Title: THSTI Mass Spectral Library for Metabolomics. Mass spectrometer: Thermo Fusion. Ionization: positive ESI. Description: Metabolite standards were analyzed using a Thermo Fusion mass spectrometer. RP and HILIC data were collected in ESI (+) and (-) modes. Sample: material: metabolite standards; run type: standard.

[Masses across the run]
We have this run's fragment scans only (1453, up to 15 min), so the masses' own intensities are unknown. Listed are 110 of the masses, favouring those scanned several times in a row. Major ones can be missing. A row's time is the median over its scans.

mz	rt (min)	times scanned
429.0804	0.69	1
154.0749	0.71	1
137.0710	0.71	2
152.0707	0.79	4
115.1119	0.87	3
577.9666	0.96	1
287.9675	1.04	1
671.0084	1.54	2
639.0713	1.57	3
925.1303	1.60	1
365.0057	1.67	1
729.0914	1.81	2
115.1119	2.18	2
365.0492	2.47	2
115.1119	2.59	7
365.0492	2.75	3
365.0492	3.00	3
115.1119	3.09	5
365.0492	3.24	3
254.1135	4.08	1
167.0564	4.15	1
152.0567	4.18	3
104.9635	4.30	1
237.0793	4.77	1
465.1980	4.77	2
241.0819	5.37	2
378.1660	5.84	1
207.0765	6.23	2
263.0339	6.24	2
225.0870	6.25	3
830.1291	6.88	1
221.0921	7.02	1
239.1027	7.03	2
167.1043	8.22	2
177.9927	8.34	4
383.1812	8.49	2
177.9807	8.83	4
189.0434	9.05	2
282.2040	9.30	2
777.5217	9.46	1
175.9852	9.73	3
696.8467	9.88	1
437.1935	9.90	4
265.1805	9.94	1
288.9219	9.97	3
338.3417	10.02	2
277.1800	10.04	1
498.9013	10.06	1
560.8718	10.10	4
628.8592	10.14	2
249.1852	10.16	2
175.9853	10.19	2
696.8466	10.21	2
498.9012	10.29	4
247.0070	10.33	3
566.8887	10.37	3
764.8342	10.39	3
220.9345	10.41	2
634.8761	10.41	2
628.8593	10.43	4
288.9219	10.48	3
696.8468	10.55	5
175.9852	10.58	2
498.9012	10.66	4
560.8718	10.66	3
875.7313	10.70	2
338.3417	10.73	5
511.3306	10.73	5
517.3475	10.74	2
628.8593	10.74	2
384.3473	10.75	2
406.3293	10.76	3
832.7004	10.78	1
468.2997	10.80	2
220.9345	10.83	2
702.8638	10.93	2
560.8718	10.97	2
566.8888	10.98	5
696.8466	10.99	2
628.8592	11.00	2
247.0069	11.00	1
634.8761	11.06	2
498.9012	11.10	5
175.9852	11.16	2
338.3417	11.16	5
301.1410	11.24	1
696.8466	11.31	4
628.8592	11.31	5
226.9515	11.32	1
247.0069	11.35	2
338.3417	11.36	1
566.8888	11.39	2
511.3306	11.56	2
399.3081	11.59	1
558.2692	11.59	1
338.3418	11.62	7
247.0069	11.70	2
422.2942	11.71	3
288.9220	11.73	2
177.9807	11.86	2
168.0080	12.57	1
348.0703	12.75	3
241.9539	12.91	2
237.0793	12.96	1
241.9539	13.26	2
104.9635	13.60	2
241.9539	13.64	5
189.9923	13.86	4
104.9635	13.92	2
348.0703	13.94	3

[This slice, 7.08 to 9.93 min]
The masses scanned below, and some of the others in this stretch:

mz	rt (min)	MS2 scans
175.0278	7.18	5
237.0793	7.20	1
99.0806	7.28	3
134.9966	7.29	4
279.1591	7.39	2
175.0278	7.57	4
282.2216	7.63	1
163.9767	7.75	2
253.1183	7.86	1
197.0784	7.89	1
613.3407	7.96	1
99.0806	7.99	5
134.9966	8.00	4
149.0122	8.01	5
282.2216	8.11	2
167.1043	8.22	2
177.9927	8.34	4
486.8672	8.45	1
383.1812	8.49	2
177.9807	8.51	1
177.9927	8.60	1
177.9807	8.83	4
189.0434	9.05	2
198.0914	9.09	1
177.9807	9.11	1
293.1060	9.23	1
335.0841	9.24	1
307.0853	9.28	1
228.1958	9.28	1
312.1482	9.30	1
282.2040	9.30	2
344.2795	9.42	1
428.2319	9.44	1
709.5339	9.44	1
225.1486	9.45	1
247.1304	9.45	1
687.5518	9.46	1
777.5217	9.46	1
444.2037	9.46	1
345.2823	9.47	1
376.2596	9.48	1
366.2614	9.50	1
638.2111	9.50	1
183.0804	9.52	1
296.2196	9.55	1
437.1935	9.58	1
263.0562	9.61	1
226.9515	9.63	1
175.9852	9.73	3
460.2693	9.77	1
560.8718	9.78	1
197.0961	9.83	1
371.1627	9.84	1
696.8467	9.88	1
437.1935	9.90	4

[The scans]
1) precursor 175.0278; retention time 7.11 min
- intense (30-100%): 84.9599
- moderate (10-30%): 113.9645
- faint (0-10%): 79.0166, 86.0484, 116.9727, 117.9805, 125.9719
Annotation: Reads as inorganic or metal-containing ion. This scan alone may not settle the call.

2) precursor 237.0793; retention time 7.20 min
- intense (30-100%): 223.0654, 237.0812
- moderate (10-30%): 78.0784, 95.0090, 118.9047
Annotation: Reads as siloxane background ion. This scan alone may not settle the call.

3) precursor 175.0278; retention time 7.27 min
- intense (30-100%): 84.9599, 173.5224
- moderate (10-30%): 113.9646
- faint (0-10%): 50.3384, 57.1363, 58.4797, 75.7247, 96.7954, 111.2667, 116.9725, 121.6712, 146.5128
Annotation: Reads as inorganic or metal-containing ion. This scan alone may not settle the call.

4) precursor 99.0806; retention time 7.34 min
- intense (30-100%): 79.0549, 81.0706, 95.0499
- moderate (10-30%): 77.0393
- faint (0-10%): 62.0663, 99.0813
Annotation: C6H11O+; most likely C6H10O as [M+H]+. No structure assigned.

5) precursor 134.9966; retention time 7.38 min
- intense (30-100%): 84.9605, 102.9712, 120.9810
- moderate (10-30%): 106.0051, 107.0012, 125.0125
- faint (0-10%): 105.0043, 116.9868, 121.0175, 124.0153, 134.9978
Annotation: Reads as metal adduct ion.

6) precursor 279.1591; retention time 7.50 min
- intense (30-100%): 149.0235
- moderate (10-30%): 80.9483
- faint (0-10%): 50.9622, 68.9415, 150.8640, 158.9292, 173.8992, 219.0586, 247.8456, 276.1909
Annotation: C16H23O4+; most likely C16H22O4 as [M+H]+. No structure assigned. Likely class: Benzene and substituted derivatives.
Peak formulas, by exact mass:
  m/z 149.0235 C8H5O3+

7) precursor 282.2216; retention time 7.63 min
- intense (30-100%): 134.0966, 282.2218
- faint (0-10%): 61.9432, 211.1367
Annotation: C20H28N+; most likely C20H27N as [M+H]+. No structure assigned.
Peak formulas, by exact mass:
  m/z 134.0966 C9H12N+
  m/z 211.1367 C15H17N+•
  m/z 282.2218 C20H28N+ precursor

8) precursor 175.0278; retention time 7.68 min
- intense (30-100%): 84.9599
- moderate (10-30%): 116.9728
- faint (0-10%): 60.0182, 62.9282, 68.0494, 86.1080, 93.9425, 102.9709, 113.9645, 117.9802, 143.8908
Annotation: Reads as inorganic or metal-containing ion.

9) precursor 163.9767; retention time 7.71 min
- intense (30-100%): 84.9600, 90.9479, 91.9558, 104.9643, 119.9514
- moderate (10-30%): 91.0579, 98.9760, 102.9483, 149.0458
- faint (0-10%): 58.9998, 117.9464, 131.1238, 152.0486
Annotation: Reads as inorganic or metal-containing ion.

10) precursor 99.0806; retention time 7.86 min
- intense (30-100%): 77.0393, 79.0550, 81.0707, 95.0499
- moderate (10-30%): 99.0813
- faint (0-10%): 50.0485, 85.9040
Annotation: C6H11O+; most likely C6H10O as [M+H]+. No structure assigned.

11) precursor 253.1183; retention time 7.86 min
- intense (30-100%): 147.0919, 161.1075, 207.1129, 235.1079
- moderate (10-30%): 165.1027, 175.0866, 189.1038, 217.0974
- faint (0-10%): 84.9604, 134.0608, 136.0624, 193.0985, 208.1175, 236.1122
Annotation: C12H17N2O4+; most likely C12H16N2O4 as [M+H]+. No structure assigned. Likely class: Diazines.
Ranked candidates for C12H16N2O4 [M+H]+:
  3-ethyl-2,5-pyrazinedipropanoic acid, CCc1nc(CCC(=O)O)cnc1CCC(=O)O 0.43
  Cc1nc(CCC(=O)O)c(C)nc1CCC(=O)O 0.11
  O=C(O)CCCc1cnc(CCCC(=O)O)cn1 (in silico) 0.03
  none of these 0.43
Peak formulas, by exact mass:
  m/z 147.0919 C9H11N2+
  m/z 161.1075 C10H13N2+ (C2H4O4 lost)
  m/z 165.1027 C9H13N2O+ (C3H4O3 lost)
  m/z 175.0866 C10H11N2O+ (C2H6O3 lost)
  m/z 193.0985 C10H13N2O2+ (C2H4O2 lost)
  m/z 207.1129 C11H15N2O2+ (CH2O2 lost)
  m/z 217.0974 C12H13N2O2+ (2 H2O lost)
  m/z 235.1079 C12H15N2O3+ (H2O lost)

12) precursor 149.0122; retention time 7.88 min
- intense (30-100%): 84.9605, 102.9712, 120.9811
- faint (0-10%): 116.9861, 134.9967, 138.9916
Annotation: Reads as inorganic or metal-containing ion.

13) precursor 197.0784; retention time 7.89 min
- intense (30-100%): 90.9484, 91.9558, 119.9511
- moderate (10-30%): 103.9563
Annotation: Reads as inorganic or metal-containing ion. This scan alone may not settle the call.

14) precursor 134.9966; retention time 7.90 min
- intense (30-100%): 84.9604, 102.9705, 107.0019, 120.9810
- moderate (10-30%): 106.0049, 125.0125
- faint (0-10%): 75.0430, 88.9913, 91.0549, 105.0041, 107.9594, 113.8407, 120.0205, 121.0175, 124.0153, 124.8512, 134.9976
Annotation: Probably not a sample metabolite as such: calcium adduct ion, CaC2H7O4+.

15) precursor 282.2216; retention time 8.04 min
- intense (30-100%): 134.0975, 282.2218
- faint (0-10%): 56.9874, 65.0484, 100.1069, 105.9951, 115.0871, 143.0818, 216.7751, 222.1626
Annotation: C20H28N+; most likely C20H27N as [M+H]+. No structure assigned.

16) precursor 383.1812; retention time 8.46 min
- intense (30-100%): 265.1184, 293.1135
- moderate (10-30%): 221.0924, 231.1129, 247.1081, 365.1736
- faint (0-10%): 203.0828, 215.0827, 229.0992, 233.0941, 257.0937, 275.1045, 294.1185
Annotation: Ion formula probably C18H27N2O7+.
Peak formulas, by exact mass:
  m/z 221.0924 C11H13N2O3+
  m/z 231.1129 C13H15N2O2+
  m/z 247.1081 C13H15N2O3+
  m/z 265.1184 C13H17N2O4+
  m/z 293.1135 C14H17N2O5+ (C4H10O2 lost)

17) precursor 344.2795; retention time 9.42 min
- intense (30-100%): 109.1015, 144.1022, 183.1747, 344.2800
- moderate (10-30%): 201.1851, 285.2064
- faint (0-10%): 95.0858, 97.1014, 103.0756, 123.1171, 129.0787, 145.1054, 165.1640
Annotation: Ion formula C19H38NO4+; adduct and structure open. Likely class: Fatty Acyls.
Peak formulas, by exact mass:
  m/z 97.1014 C7H13+
  m/z 103.0756 C5H11O2+
  m/z 109.1015 C8H13+
  m/z 123.1171 C9H15+
  m/z 144.1022 C7H14NO2+
  m/z 165.1640 C12H21+
  m/z 183.1747 C12H23O+
  m/z 201.1851 C12H25O2+
  m/z 285.2064 C16H29O4+ (C3H9N lost)
  m/z 344.2800 C19H38NO4+ precursor

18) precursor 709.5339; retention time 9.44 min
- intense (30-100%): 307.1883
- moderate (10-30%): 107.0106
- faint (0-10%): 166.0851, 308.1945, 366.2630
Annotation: Probably CAR 12:0, C19H37NO4, as [2M+Na]+. This ion alone may not settle the call.
Peak formulas, by exact mass:
  m/z 107.0106 C4H4NaO2+
  m/z 166.0851 C7H13NNaO2+
  m/z 307.1883 C16H28NaO4+
  m/z 366.2630 C19H37NNaO4+

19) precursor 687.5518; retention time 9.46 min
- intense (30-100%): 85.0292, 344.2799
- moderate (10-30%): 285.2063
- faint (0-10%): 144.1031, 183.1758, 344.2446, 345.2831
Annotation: Elutes with scan 18, and the two masses fit one molecule, C19H37NO4, as [2M+Na]+ there and [2M+H]+ here. Probably CAR 12:0, C19H37NO4, as [2M+H]+. This ion alone may not settle the call.
Peak formulas, by exact mass:
  m/z 85.0292 C4H5O2+
  m/z 144.1031 C7H14NO2+
  m/z 183.1758 C12H23O+
  m/z 285.2063 C16H29O4+
  m/z 344.2799 C19H38NO4+

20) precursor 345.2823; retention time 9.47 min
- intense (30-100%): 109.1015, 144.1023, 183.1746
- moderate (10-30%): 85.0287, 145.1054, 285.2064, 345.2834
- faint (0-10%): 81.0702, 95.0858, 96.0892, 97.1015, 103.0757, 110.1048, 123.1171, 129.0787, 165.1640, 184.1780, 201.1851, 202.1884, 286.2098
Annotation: Ion formula probably C19H38NO4+. What was isolated is the M+1 isotope of that ion.

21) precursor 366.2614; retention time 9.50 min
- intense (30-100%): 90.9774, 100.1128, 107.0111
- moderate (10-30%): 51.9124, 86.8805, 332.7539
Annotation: Ion formula C19H37NNaO4+; adduct and structure open. This ion alone may not settle the call. Some main peaks are unassigned, so the spectrum may be mixed.

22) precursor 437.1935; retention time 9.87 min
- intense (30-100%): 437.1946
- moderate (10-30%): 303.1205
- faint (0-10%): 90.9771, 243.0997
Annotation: Ion formula C24H30NaO6+; adduct and structure open.
Ranked candidates for C24H30O6 [M+Na]+:
  Dimethyldibenzylidene sorbitol, Cc1ccc(C2OC3COC(c4ccc(C)c(C)c4)OC3C(C(O)CO)O2)cc1C 0.09
  CCc1ccc(C2OC3COC(c4ccc(CC)cc4)OC3C(C(O)CO)O2)cc1 0.05
  Eplerenone, COC(=O)C1CC2=CC(=O)CCC2(C)C23OC2CC2(C)C(CCC24CCC(=O)O4)C13 0.04
  Cc1ccc(C2OC3COC(c4ccc(C)cc4C)OC3C(C(O)CO)O2)c(C)c1 0.03
  none of these 0.79
Peak formulas, by exact mass:
  m/z 243.0997 C13H16NaO3+
  m/z 303.1205 C15H20NaO5+
  m/z 437.1946 C24H30NaO6+ precursor

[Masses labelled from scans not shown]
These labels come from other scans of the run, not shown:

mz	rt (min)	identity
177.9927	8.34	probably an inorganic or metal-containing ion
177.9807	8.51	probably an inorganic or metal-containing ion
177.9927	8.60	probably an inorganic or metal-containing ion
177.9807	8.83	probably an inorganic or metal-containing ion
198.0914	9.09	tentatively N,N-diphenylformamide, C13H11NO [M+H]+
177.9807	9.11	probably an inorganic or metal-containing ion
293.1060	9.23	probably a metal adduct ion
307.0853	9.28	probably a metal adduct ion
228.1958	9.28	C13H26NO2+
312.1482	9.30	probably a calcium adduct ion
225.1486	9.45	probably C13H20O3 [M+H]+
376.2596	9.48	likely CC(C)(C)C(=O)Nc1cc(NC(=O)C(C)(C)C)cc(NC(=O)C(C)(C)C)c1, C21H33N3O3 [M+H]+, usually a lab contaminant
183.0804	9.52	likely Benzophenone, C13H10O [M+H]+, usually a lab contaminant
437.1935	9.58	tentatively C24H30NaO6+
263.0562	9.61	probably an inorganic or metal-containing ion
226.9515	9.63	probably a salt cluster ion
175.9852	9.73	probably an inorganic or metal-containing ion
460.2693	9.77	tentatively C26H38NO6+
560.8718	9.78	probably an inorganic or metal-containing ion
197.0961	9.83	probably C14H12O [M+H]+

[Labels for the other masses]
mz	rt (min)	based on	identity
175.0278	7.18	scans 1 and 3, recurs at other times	probably an inorganic or metal-containing ion (perhaps background, or a peak's tail)
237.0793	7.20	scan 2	probably a siloxane background ion
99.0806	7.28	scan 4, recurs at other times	probably C6H10O [M+H]+ (perhaps background, or a peak's tail)
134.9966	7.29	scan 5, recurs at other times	probably a metal adduct ion (perhaps background, or a peak's tail)
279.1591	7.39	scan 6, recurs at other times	probably C16H22O4 [M+H]+ (perhaps background, or a peak's tail)
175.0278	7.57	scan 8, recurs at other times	probably an inorganic or metal-containing ion (perhaps background, or a peak's tail)
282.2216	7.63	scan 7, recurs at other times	probably C20H27N [M+H]+ (perhaps background, or a peak's tail)
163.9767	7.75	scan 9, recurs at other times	probably an inorganic or metal-containing ion (perhaps background, or a peak's tail)
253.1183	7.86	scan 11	probably C12H16N2O4 [M+H]+
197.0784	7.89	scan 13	probably an inorganic or metal-containing ion
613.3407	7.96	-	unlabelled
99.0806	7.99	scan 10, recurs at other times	probably C6H10O [M+H]+ (perhaps background, or a peak's tail)
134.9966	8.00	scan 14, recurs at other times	probably a calcium adduct ion (perhaps background, or a peak's tail)
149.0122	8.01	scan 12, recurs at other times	probably an inorganic or metal-containing ion (perhaps background, or a peak's tail)
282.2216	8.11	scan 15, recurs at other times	probably C20H27N [M+H]+ (perhaps background, or a peak's tail)
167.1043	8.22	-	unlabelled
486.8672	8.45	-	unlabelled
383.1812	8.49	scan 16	tentatively C18H27N2O7+
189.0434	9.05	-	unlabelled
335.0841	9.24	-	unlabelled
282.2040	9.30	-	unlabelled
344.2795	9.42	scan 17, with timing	probably [M+H]+ of the molecule that gives 687.5518 (likely CAR 12:0)
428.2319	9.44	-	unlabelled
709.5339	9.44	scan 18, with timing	probably [2M+Na]+ of the molecule that gives 687.5518 (likely CAR 12:0)
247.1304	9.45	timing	probably [M+Na]+ of the molecule that gives 225.1486 (C13H20O3)
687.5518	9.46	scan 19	likely CAR 12:0, C19H37NO4 [2M+H]+
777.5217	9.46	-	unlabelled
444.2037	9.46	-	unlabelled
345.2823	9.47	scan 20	perhaps an isotope peak of C19H38NO4+
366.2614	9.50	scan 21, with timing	probably [M+Na]+ of the molecule that gives 687.5518 (likely CAR 12:0)
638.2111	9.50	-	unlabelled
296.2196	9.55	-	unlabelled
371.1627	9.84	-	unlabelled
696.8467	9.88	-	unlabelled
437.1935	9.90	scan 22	C24H30NaO6+

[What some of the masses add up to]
- At 9.45 min, 2 masses probably come from one molecule, C13H20O3: 225.1486 [M+H]+ and 247.1304 [M+Na]+.
- At 9.46 min, 4 masses probably come from one molecule, likely CAR 12:0 (C19H37NO4): 687.5518 [2M+H]+, 344.2795 [M+H]+, 366.2614 [M+Na]+ and 709.5339 [2M+Na]+.